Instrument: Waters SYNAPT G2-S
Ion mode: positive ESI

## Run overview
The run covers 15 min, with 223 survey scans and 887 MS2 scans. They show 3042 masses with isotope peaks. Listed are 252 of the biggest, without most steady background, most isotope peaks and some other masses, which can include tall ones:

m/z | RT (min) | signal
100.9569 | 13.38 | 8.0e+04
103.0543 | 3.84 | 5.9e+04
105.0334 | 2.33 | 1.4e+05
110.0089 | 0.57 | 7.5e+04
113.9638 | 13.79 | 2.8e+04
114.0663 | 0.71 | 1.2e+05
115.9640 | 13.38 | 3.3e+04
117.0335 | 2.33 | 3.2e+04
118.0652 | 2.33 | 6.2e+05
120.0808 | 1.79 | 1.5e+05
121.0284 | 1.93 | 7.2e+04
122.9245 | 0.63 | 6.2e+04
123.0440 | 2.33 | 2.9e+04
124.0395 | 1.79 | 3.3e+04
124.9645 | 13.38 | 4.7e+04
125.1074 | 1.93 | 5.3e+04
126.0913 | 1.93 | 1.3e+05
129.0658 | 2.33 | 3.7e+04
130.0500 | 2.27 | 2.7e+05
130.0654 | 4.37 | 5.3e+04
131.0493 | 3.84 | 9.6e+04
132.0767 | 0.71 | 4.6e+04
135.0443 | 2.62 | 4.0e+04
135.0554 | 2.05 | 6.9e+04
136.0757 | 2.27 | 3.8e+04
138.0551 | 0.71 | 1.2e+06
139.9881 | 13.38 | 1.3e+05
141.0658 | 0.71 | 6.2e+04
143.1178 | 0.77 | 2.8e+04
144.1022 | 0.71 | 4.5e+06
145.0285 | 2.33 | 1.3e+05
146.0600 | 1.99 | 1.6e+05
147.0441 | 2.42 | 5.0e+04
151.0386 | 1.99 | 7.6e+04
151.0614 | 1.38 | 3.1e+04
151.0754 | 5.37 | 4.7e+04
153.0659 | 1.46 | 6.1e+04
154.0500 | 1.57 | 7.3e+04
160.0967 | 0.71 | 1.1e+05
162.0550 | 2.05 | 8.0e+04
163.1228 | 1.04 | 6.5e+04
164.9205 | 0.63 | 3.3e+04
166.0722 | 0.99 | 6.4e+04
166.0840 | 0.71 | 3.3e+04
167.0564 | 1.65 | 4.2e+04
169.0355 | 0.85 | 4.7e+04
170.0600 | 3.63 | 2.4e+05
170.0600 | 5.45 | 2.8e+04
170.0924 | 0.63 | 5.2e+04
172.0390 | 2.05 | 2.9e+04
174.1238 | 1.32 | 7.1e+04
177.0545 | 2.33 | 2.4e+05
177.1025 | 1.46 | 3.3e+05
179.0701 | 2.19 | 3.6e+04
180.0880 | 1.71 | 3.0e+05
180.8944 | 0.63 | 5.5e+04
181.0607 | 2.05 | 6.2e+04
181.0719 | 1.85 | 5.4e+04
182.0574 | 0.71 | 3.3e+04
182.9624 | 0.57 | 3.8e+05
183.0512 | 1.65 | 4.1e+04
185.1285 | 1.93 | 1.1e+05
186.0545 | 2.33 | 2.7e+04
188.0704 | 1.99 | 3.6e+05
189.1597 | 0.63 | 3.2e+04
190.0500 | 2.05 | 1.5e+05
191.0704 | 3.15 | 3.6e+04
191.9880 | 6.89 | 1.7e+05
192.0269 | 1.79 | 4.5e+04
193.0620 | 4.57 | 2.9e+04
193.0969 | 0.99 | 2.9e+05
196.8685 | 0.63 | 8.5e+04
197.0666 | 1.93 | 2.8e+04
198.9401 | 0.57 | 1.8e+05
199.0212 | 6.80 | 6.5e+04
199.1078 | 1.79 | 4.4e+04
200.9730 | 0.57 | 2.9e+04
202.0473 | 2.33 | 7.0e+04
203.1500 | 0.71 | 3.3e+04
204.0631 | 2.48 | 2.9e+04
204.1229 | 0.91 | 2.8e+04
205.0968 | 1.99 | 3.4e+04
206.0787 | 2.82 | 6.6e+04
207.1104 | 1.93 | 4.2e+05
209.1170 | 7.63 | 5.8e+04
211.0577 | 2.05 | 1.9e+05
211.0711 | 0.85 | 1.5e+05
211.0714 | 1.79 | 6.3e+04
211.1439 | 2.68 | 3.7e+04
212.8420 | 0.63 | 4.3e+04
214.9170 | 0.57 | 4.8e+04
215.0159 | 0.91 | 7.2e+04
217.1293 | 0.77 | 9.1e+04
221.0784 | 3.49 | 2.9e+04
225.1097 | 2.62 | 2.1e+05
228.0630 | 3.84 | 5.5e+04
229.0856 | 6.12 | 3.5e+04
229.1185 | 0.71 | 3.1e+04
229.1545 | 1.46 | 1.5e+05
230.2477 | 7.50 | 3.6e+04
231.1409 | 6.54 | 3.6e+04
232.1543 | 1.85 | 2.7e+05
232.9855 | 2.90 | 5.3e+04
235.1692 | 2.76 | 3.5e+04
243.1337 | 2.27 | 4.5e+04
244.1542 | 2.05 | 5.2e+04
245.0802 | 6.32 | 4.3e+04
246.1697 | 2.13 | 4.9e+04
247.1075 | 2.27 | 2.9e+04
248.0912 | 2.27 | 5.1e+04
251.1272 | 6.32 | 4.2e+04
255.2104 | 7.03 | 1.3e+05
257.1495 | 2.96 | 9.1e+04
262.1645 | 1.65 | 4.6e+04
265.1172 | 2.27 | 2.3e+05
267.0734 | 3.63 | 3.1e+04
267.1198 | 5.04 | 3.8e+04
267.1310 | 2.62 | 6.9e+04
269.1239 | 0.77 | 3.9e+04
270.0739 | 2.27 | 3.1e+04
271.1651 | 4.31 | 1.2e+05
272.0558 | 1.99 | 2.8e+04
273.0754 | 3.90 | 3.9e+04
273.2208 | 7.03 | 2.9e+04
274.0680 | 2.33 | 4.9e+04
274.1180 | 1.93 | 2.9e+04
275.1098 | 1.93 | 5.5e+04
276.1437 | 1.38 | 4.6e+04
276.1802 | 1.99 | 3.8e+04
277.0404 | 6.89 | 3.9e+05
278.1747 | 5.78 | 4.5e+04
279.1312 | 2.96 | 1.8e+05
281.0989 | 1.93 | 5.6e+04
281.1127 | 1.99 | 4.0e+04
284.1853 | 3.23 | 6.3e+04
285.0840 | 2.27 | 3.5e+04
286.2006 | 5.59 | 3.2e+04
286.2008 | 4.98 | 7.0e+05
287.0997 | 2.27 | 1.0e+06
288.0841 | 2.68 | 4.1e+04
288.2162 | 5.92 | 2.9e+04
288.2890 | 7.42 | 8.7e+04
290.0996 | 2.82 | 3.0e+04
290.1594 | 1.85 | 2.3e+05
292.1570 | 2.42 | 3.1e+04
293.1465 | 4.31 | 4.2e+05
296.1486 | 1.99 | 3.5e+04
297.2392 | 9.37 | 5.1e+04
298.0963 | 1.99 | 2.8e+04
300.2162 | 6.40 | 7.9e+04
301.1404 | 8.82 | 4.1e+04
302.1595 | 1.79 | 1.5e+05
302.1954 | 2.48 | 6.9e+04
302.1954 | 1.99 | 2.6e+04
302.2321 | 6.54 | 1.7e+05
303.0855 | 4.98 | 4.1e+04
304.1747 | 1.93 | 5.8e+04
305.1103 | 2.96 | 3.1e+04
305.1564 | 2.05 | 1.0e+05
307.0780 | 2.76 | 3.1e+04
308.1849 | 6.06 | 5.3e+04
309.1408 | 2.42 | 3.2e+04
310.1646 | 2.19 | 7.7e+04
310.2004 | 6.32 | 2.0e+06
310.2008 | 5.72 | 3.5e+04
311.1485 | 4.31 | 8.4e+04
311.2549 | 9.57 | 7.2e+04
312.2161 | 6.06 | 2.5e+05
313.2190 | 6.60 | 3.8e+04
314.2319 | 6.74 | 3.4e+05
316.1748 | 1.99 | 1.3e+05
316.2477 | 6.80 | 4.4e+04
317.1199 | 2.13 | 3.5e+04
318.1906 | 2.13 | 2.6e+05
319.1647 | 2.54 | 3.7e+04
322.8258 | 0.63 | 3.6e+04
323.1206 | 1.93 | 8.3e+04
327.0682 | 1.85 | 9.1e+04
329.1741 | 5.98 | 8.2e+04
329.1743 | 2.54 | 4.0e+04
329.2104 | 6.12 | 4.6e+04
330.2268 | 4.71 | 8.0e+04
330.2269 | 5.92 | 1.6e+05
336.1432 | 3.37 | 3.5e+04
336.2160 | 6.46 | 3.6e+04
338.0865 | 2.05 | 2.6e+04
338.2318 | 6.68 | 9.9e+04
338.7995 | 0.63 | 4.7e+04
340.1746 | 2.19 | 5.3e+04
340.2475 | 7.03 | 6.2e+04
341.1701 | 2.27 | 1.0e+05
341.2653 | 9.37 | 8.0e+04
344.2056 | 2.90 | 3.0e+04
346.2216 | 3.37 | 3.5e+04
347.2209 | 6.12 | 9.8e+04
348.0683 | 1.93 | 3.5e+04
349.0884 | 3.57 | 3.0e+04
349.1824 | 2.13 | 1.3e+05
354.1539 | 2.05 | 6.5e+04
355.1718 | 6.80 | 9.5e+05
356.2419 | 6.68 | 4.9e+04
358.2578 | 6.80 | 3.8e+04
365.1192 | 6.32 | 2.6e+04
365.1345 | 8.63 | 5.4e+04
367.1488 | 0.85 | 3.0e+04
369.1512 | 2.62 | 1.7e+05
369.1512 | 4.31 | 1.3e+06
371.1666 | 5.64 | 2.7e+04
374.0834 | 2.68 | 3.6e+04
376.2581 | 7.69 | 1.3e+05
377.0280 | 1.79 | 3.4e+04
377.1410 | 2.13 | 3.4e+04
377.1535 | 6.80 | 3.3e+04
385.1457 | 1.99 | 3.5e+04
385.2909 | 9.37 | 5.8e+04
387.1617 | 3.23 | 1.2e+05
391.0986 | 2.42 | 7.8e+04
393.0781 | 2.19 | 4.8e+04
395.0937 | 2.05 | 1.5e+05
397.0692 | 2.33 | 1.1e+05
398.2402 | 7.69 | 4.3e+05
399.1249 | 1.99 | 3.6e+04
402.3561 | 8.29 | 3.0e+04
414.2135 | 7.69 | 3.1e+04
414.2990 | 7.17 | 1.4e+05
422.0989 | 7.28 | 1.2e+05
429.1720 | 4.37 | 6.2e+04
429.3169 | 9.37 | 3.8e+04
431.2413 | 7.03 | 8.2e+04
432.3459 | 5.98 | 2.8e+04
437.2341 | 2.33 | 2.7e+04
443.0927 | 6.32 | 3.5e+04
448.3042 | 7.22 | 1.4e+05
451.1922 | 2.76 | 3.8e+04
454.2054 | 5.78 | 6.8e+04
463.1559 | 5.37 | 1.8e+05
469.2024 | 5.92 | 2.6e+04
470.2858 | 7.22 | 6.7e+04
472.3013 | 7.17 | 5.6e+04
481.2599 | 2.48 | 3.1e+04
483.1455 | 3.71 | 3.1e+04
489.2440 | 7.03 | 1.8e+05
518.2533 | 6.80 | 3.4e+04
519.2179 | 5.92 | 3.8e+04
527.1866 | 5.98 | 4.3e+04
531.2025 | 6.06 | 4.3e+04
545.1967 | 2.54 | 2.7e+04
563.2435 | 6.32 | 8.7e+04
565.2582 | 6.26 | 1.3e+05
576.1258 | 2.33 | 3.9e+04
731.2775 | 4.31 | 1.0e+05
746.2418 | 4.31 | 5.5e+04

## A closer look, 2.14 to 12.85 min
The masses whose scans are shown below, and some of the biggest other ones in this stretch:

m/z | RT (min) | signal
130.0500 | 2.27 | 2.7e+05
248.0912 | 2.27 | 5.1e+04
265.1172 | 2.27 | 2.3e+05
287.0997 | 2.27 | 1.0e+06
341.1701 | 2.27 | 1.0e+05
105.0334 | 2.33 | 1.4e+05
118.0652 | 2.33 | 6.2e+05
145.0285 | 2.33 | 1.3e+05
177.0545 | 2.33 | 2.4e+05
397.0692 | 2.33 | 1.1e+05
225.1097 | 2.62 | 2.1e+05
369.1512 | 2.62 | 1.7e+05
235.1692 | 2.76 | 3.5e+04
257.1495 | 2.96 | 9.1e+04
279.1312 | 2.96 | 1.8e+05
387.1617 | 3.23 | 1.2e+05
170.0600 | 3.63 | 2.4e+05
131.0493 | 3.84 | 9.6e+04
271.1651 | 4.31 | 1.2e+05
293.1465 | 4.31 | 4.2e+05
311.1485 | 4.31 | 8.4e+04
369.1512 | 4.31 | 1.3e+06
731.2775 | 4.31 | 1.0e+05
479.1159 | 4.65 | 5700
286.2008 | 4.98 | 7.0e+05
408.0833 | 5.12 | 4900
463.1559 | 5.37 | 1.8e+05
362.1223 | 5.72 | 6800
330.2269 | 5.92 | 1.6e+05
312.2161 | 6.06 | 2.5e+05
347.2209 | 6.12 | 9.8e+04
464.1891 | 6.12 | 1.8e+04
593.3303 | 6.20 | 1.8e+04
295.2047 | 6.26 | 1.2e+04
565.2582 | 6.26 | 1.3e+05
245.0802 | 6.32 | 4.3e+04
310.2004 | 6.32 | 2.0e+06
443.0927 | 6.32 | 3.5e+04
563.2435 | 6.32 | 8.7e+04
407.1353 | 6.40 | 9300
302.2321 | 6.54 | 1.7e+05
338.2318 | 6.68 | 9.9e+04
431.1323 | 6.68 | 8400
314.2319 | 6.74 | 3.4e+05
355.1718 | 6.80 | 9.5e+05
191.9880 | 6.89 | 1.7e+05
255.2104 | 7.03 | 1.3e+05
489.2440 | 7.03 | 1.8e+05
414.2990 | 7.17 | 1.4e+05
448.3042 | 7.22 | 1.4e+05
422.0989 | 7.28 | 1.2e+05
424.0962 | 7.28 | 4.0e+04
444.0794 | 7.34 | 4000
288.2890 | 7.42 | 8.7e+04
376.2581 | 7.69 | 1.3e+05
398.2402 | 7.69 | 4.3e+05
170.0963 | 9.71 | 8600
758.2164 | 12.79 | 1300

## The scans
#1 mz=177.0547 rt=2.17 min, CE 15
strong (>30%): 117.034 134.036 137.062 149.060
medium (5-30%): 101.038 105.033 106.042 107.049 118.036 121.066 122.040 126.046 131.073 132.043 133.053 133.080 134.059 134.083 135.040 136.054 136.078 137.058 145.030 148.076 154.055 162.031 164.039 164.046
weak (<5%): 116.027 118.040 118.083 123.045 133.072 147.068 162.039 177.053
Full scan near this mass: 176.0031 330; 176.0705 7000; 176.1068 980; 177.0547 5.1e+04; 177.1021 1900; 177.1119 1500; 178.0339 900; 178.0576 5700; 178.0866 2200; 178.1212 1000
Composition C10H9O3+; not identified further. Estimated probability 0.99.
Candidates for C10H8O3 [M+H]+, with the chance of each:
- 0.07 5-methoxycyclohepta[c]furan-6-one, COc1cc2cocc2ccc1=O
- 0.05 7-methoxy-1-benzofuran-3-carbaldehyde, COc1cccc2c(C=O)coc12
- 0.88 not listed

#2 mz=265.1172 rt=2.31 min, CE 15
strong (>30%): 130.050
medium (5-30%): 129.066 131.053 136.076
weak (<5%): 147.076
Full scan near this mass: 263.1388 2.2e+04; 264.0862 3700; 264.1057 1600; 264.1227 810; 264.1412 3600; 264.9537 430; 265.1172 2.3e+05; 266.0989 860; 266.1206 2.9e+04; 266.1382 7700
Fragments: 136.076 C8H10NO+, 130.050 C5H8NO3+, 129.066 C5H9N2O2+. C13H16N2O4, seen as [M+H]+; assigned to Phenylacetylglutamine, NC(=O)CCC(NC(=O)Cc1ccccc1)C(=O)O. Estimated probability 0.94.
Candidates for C13H16N2O4 [M+H]+, with the chance of each:
- 0.94 Phenylacetylglutamine, NC(=O)CCC(NC(=O)Cc1ccccc1)C(=O)O
- 0.06 not listed

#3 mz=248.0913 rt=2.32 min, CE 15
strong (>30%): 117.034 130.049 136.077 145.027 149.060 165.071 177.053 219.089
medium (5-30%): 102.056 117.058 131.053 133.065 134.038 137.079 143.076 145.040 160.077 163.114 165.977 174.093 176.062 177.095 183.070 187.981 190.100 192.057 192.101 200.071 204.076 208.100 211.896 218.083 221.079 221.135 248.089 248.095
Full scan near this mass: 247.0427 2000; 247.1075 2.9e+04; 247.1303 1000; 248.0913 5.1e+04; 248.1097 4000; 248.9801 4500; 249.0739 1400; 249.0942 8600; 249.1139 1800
Tentative composition C13H14NO4+. Estimated probability 0.54.

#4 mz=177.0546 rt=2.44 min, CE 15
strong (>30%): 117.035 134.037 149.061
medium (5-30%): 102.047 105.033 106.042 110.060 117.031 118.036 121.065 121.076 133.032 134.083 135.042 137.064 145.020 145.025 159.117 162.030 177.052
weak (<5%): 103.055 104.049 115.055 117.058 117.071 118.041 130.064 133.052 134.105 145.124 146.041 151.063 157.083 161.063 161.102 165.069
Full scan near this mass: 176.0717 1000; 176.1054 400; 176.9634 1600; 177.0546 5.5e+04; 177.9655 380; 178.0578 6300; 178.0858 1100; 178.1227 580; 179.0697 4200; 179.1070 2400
Assigned product ions: 149.061 C9H9O2+, 121.065 C8H9O+, 105.033 C7H5O+. Composition C10H9O3+; not identified further. Estimated probability 0.92.

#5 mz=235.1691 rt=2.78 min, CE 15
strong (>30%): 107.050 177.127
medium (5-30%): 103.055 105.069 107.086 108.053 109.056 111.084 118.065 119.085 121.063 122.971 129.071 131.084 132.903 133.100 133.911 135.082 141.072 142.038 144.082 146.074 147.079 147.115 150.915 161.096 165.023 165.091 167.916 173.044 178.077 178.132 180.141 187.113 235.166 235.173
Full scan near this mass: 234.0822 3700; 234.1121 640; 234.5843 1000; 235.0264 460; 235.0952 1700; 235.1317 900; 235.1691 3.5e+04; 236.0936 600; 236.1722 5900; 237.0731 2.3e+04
Assigned product ions: 177.127 C12H17O+, 107.050 C7H7O+. Composition C15H23O2+; not identified further. Estimated probability 0.92.
Candidates for C15H22O2 [M+H]+, with the chance of each:
- 0.18 Curcumenone, CC(=O)CCC1C2CC(=C(C)C)C(=O)CC12C
- 0.82 not listed

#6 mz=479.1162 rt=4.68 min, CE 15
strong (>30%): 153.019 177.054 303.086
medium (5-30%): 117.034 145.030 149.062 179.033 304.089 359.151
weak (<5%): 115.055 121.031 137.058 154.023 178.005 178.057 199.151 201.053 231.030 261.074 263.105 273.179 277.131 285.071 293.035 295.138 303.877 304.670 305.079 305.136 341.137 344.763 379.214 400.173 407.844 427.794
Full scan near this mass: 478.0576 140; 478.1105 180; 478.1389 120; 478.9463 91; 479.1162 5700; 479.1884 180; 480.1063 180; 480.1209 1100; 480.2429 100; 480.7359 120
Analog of eriodictoyl-7-O-beta-D-glucopyranosiduronic acid (O=C1CC(c2ccc(O)c(O)c2)Oc2cc(OC3OC(C(=O)O)C(O)C(O)C3O)cc(O)c21); mass difference +14.0157, +CH2. Likely C22H22O12, observed as [M+H]+. Treat the relationship as a lead only.

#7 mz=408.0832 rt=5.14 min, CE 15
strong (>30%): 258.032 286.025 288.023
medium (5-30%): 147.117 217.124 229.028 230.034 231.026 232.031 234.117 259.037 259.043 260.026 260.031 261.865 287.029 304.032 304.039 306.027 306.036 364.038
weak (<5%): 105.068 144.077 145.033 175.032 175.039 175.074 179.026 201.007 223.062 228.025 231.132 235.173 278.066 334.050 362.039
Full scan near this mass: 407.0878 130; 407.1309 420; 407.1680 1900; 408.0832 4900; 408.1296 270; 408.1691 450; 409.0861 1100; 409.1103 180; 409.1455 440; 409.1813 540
[M+H]+ of C19H18ClNO7; a weak lead is CCOC(=O)c1c(COCC(=O)O)nc(C)c(C(=O)O)c1-c1ccccc1Cl or something close to it. Estimated probability 0.51. Class: Benzene and substituted derivatives.
Candidates for C19H18ClNO7 [M+H]+, with the chance of each:
- 0.30 CCOC(=O)c1c(COCC(=O)O)nc(C)c(C(=O)O)c1-c1ccccc1Cl
- 0.70 not listed

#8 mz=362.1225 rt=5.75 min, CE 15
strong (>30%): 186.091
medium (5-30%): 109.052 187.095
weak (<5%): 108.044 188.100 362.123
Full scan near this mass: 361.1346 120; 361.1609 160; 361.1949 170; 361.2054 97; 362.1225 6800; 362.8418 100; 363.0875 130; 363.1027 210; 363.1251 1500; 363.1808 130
C18H20NO7+; most likely C18H19NO7 as [M+H]+. No structure assigned. Estimated probability 0.98.
Candidates for C18H19NO7 [M+H]+, with the chance of each:
- 0.19 O=C(O)C1OC(Oc2ccc(Nc3ccccc3)cc2)C(O)C(O)C1O (in silico)
- 0.81 not listed

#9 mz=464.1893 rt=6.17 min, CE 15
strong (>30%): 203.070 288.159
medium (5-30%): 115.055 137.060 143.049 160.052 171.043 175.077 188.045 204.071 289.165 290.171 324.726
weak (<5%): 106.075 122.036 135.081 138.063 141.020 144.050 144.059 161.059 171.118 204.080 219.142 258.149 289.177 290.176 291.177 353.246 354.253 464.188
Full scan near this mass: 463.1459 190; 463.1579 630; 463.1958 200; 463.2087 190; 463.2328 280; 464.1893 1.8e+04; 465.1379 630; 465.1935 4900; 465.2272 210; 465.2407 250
C23H30NO9+; most likely C23H29NO9 as [M+H]+. No structure assigned. Estimated probability 0.93.
Candidates for C23H29NO9 [M+H]+, with the chance of each:
- 0.21 COc1cc(C=CC=CC(=O)N2CCCCC2)ccc1OC1OC(C(=O)O)C(O)C(O)C1O (in silico)
- 0.03 COc1ccc(C=CC=CC(=O)N2CCCCC2)cc1OC1OC(C(=O)O)C(O)C(O)C1O (in silico)
- 0.76 not listed

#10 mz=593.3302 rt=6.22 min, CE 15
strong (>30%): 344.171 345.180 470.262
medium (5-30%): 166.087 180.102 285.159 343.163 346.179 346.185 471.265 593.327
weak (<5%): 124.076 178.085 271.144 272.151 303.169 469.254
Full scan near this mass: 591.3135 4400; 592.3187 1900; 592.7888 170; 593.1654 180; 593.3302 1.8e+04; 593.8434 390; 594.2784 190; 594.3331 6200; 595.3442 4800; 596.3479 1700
C33H45N4O6+; most likely C33H44N4O6 as [M+H]+. No structure assigned. Estimated probability 0.98.
Candidates for C33H44N4O6 [M+H]+, with the chance of each:
- 0.49 Urobilinogen, CCC1=C(C)C(Cc2[nH]c(Cc3[nH]c(CC4NC(=O)C(C)=C4CC)c(C)c3CCC(=O)O)c(CCC(=O)O)c2C)NC1=O
- 0.03 CCC1=C(C)C(Cc2[nH]c(Cc3[nH]c(CC4NC(=O)C(CC)=C4C)c(C)c3CCC(=O)O)c(CCC(=O)O)c2C)NC1=O
- 0.03 CCC=C(C)C(Cc1[nH]c(C=C2N=C(CC3NC(=O)C(C)=C3CC)C(C)=C2CCC(=O)O)c(CCC(=O)O)c1C)NC=O
- 0.45 not listed

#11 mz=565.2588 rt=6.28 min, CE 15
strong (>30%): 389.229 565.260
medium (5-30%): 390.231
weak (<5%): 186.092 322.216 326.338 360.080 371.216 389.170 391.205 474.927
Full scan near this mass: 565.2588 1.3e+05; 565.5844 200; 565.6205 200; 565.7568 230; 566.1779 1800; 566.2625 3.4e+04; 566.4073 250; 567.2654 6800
C27H42NaO11+; most likely C27H42O11 as [M+Na]+. No structure assigned. Estimated probability 0.95. Class: Steroids and steroid derivatives.
Candidates for C27H42O11 [M+Na]+, with the chance of each:
- 0.21 Cortolone-3-glucuronide, CC12CC(OC3OC(C(=O)O)C(O)C(O)C3O)CCC1CCC1C2C(=O)CC2(C)C1CCC2(O)C(O)CO
- 0.11 CC12CCC(O)CC1CCC1C2C(O)CC2(C)C1CCC2(O)C(=O)COC1OC(C(=O)O)C(O)C(O)C1O
- 0.08 CC12CCC(OC3OC(C(=O)O)C(O)C(O)C3O)CC1CCC1C2C(O)CC2(C)C1CCC2(O)C(=O)CO
- 0.05 CC12CC(=O)C(OC3OC(C(=O)O)C(O)C(O)C3O)CC1CCC1C2C(O)CC2(C)C1CCC2(O)CCO
- 0.55 not listed

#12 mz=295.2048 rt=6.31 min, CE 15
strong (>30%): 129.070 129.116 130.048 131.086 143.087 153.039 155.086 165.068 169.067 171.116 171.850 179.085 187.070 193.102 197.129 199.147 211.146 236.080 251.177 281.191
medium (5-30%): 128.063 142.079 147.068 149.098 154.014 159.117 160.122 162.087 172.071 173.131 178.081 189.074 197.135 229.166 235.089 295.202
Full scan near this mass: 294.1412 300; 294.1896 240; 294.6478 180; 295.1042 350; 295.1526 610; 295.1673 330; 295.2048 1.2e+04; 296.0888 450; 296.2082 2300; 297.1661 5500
Tentative composition C21H27O+. Possibly formed in the source. Some main peaks are unassigned, so the spectrum may be mixed.

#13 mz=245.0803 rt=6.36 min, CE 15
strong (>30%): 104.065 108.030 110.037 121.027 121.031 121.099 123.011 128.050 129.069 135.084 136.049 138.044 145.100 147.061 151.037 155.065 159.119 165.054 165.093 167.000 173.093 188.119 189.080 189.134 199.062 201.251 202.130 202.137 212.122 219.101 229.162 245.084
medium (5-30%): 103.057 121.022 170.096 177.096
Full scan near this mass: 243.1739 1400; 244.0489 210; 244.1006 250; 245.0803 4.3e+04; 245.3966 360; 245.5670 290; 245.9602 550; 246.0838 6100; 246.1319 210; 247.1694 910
Tentative composition C14H13O4+. Some main peaks are unassigned, so the spectrum may be mixed.

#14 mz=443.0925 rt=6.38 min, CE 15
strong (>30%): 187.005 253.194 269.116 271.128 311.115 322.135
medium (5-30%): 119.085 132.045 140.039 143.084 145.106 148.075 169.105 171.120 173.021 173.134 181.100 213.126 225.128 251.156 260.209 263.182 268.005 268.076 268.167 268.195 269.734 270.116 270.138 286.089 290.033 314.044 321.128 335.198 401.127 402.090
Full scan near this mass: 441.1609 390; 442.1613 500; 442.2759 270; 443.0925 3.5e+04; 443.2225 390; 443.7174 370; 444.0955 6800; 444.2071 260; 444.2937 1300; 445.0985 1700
Low-mass fragments fit 173.134 C13H17+. No confident formula. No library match.

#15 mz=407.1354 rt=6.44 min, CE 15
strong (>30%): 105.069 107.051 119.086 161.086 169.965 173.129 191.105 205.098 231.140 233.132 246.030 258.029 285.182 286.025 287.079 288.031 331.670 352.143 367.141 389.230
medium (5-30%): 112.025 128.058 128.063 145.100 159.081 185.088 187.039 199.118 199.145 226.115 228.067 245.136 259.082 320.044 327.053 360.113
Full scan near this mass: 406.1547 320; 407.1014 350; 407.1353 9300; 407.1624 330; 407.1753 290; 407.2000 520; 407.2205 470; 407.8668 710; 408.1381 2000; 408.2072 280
Likely Amlodipine metabolite M9, CCOC(=O)c1c(COCCN)nc(C)c(C(=O)OC)c1-c1ccccc1Cl (C20H23ClN2O5, [M+H]+). A better scan would help confirm this. Estimated probability 0.85.
Candidates for C20H23ClN2O5 [M+H]+, with the chance of each:
- 0.85 Amlodipine metabolite M9, CCOC(=O)c1c(COCCN)nc(C)c(C(=O)OC)c1-c1ccccc1Cl
- 0.15 not listed

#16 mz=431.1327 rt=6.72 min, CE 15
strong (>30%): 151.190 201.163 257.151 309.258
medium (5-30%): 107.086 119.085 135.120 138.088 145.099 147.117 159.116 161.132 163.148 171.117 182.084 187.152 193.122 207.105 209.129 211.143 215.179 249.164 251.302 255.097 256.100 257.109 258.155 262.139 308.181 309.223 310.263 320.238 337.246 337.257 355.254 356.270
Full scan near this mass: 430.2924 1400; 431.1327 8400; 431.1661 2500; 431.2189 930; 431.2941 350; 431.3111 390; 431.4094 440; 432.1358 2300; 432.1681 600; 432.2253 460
Low-mass fragments fit 171.117 C13H15+, 147.117 C11H15+, 107.086 C8H11+. No confident formula. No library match.

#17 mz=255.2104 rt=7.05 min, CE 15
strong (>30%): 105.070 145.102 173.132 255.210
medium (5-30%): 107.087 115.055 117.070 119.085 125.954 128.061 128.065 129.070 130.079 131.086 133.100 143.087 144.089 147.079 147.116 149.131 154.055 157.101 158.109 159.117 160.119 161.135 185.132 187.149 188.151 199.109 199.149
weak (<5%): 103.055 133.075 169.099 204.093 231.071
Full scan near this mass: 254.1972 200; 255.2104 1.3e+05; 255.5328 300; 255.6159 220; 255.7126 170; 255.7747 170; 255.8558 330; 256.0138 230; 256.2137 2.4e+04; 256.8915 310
Composition C19H27+; not identified further. Estimated probability 0.97.

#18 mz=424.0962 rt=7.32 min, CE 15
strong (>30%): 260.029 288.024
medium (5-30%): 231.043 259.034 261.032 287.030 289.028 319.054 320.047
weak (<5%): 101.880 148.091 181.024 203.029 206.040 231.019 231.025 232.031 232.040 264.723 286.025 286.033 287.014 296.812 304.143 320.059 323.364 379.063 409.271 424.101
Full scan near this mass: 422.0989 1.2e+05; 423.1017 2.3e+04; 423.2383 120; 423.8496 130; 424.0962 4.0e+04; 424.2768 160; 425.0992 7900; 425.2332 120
Tentative composition C20H21ClNO7+. What was isolated is the M+2 isotope of that ion.

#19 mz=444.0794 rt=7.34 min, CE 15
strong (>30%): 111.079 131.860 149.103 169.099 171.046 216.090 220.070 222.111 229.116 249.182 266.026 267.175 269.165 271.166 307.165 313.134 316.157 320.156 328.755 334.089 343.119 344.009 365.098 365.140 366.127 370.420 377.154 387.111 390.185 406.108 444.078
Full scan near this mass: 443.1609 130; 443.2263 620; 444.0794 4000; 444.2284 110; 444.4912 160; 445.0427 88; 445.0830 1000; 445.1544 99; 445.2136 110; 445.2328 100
Tentative composition C20H20ClNNaO7+. This ion alone may not settle the call. Some main peaks are unassigned, so the spectrum may be mixed.

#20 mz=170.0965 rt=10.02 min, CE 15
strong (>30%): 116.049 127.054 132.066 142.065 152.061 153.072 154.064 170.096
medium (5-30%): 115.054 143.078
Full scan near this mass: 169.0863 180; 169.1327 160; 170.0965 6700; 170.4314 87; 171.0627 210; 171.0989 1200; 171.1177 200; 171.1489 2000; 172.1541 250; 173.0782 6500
Fragments: 154.064 C11H8N+, 142.065 C10H8N+, 127.054 C10H7+, 116.049 C8H6N+, 115.054 C9H7+. Composition C12H12N+; not identified further. Estimated probability 0.91.

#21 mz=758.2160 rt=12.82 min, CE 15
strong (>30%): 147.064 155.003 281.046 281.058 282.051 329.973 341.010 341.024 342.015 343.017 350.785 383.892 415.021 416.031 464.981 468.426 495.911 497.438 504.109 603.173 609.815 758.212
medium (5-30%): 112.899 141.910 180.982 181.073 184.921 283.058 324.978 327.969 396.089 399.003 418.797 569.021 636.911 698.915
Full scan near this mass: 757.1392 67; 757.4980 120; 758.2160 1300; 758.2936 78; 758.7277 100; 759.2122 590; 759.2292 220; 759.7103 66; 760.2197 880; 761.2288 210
Likely siloxane background ion. A better scan would help confirm this. Estimated probability 0.93.

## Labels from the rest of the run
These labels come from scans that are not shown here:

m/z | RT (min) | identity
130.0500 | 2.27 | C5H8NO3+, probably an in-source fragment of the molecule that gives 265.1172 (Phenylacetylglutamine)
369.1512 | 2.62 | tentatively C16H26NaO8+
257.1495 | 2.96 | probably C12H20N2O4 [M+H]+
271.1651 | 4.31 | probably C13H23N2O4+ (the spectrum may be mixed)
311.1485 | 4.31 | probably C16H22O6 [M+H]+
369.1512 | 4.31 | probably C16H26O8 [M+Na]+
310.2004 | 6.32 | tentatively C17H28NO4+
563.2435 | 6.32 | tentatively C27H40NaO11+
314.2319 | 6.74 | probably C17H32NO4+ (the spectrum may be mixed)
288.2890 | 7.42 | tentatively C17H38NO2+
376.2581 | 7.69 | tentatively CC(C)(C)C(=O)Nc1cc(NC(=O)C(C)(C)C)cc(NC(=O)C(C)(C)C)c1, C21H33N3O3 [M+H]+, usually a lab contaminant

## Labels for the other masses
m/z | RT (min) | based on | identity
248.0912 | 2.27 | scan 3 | tentatively C13H14NO4+
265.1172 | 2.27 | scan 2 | Phenylacetylglutamine, C13H16N2O4 [M+H]+
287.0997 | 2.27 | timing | probably [M+Na]+ of the molecule that gives 265.1172 (Phenylacetylglutamine)
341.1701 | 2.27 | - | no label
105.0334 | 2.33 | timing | probably an in-source fragment of the molecule that gives 177.0545 (C10H9O3+)
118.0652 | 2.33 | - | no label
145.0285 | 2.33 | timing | probably an in-source fragment of the molecule that gives 177.0545 (C10H9O3+)
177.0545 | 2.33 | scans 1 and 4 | C10H9O3+
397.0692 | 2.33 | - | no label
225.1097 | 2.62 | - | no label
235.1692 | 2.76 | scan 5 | C15H23O2+
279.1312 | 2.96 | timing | probably [M+Na]+ of the molecule that gives 257.1495 (C12H20N2O4)
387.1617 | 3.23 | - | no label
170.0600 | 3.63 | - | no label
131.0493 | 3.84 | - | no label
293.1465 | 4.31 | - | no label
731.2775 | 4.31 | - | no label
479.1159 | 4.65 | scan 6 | probably C22H22O12 [M+H]+
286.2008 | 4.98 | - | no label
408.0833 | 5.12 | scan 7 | tentatively CCOC(=O)c1c(COCC(=O)O)nc(C)c(C(=O)O)c1-c1ccccc1Cl or an isomer, C19H18ClNO7 [M+H]+
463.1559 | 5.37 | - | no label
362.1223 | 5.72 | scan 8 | probably C18H19NO7 [M+H]+
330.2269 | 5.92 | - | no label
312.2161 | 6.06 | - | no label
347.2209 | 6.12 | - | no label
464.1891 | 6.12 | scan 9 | probably C23H29NO9 [M+H]+
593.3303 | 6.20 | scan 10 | probably C33H44N4O6 [M+H]+
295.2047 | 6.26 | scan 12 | tentatively C21H27O+ (the spectrum may be mixed)
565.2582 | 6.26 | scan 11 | probably C27H42O11 [M+Na]+
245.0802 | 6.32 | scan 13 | tentatively C14H13O4+ (the spectrum may be mixed)
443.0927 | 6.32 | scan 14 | no label
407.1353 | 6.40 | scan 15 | likely Amlodipine metabolite M9, C20H23ClN2O5 [M+H]+
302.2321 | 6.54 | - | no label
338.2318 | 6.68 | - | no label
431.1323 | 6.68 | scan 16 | no label
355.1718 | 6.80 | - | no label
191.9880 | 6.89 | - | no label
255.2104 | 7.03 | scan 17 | C19H27+
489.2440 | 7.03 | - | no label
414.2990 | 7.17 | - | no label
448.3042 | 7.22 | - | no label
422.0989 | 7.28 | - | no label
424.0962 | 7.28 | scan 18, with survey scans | probably an isotope peak of 422.0989
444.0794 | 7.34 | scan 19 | tentatively C20H20ClNNaO7+ (the spectrum may be mixed)
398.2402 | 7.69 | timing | probably [M+Na]+ of the molecule that gives 376.2581 (C21H33N3O3), usually a lab contaminant
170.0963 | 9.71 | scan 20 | C12H12N+
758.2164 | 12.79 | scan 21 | probably a siloxane background ion

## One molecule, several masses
- At 2.27 min, 3 masses probably come from one molecule, Phenylacetylglutamine (C13H16N2O4): 265.1172 [M+H]+, 287.0997 [M+Na]+ and 130.0500 fragment.
- At 2.96 min, 2 masses probably come from one molecule, C12H20N2O4: 257.1495 [M+H]+ and 279.1312 [M+Na]+.
- At 7.69 min, 2 masses probably come from one molecule, tentatively CC(C)(C)C(=O)Nc1cc(NC(=O)C(C)(C)C)cc(NC(=O)C(C)(C)C)c1 (C21H33N3O3), usually a lab contaminant: 376.2581 [M+H]+ and 398.2402 [M+Na]+.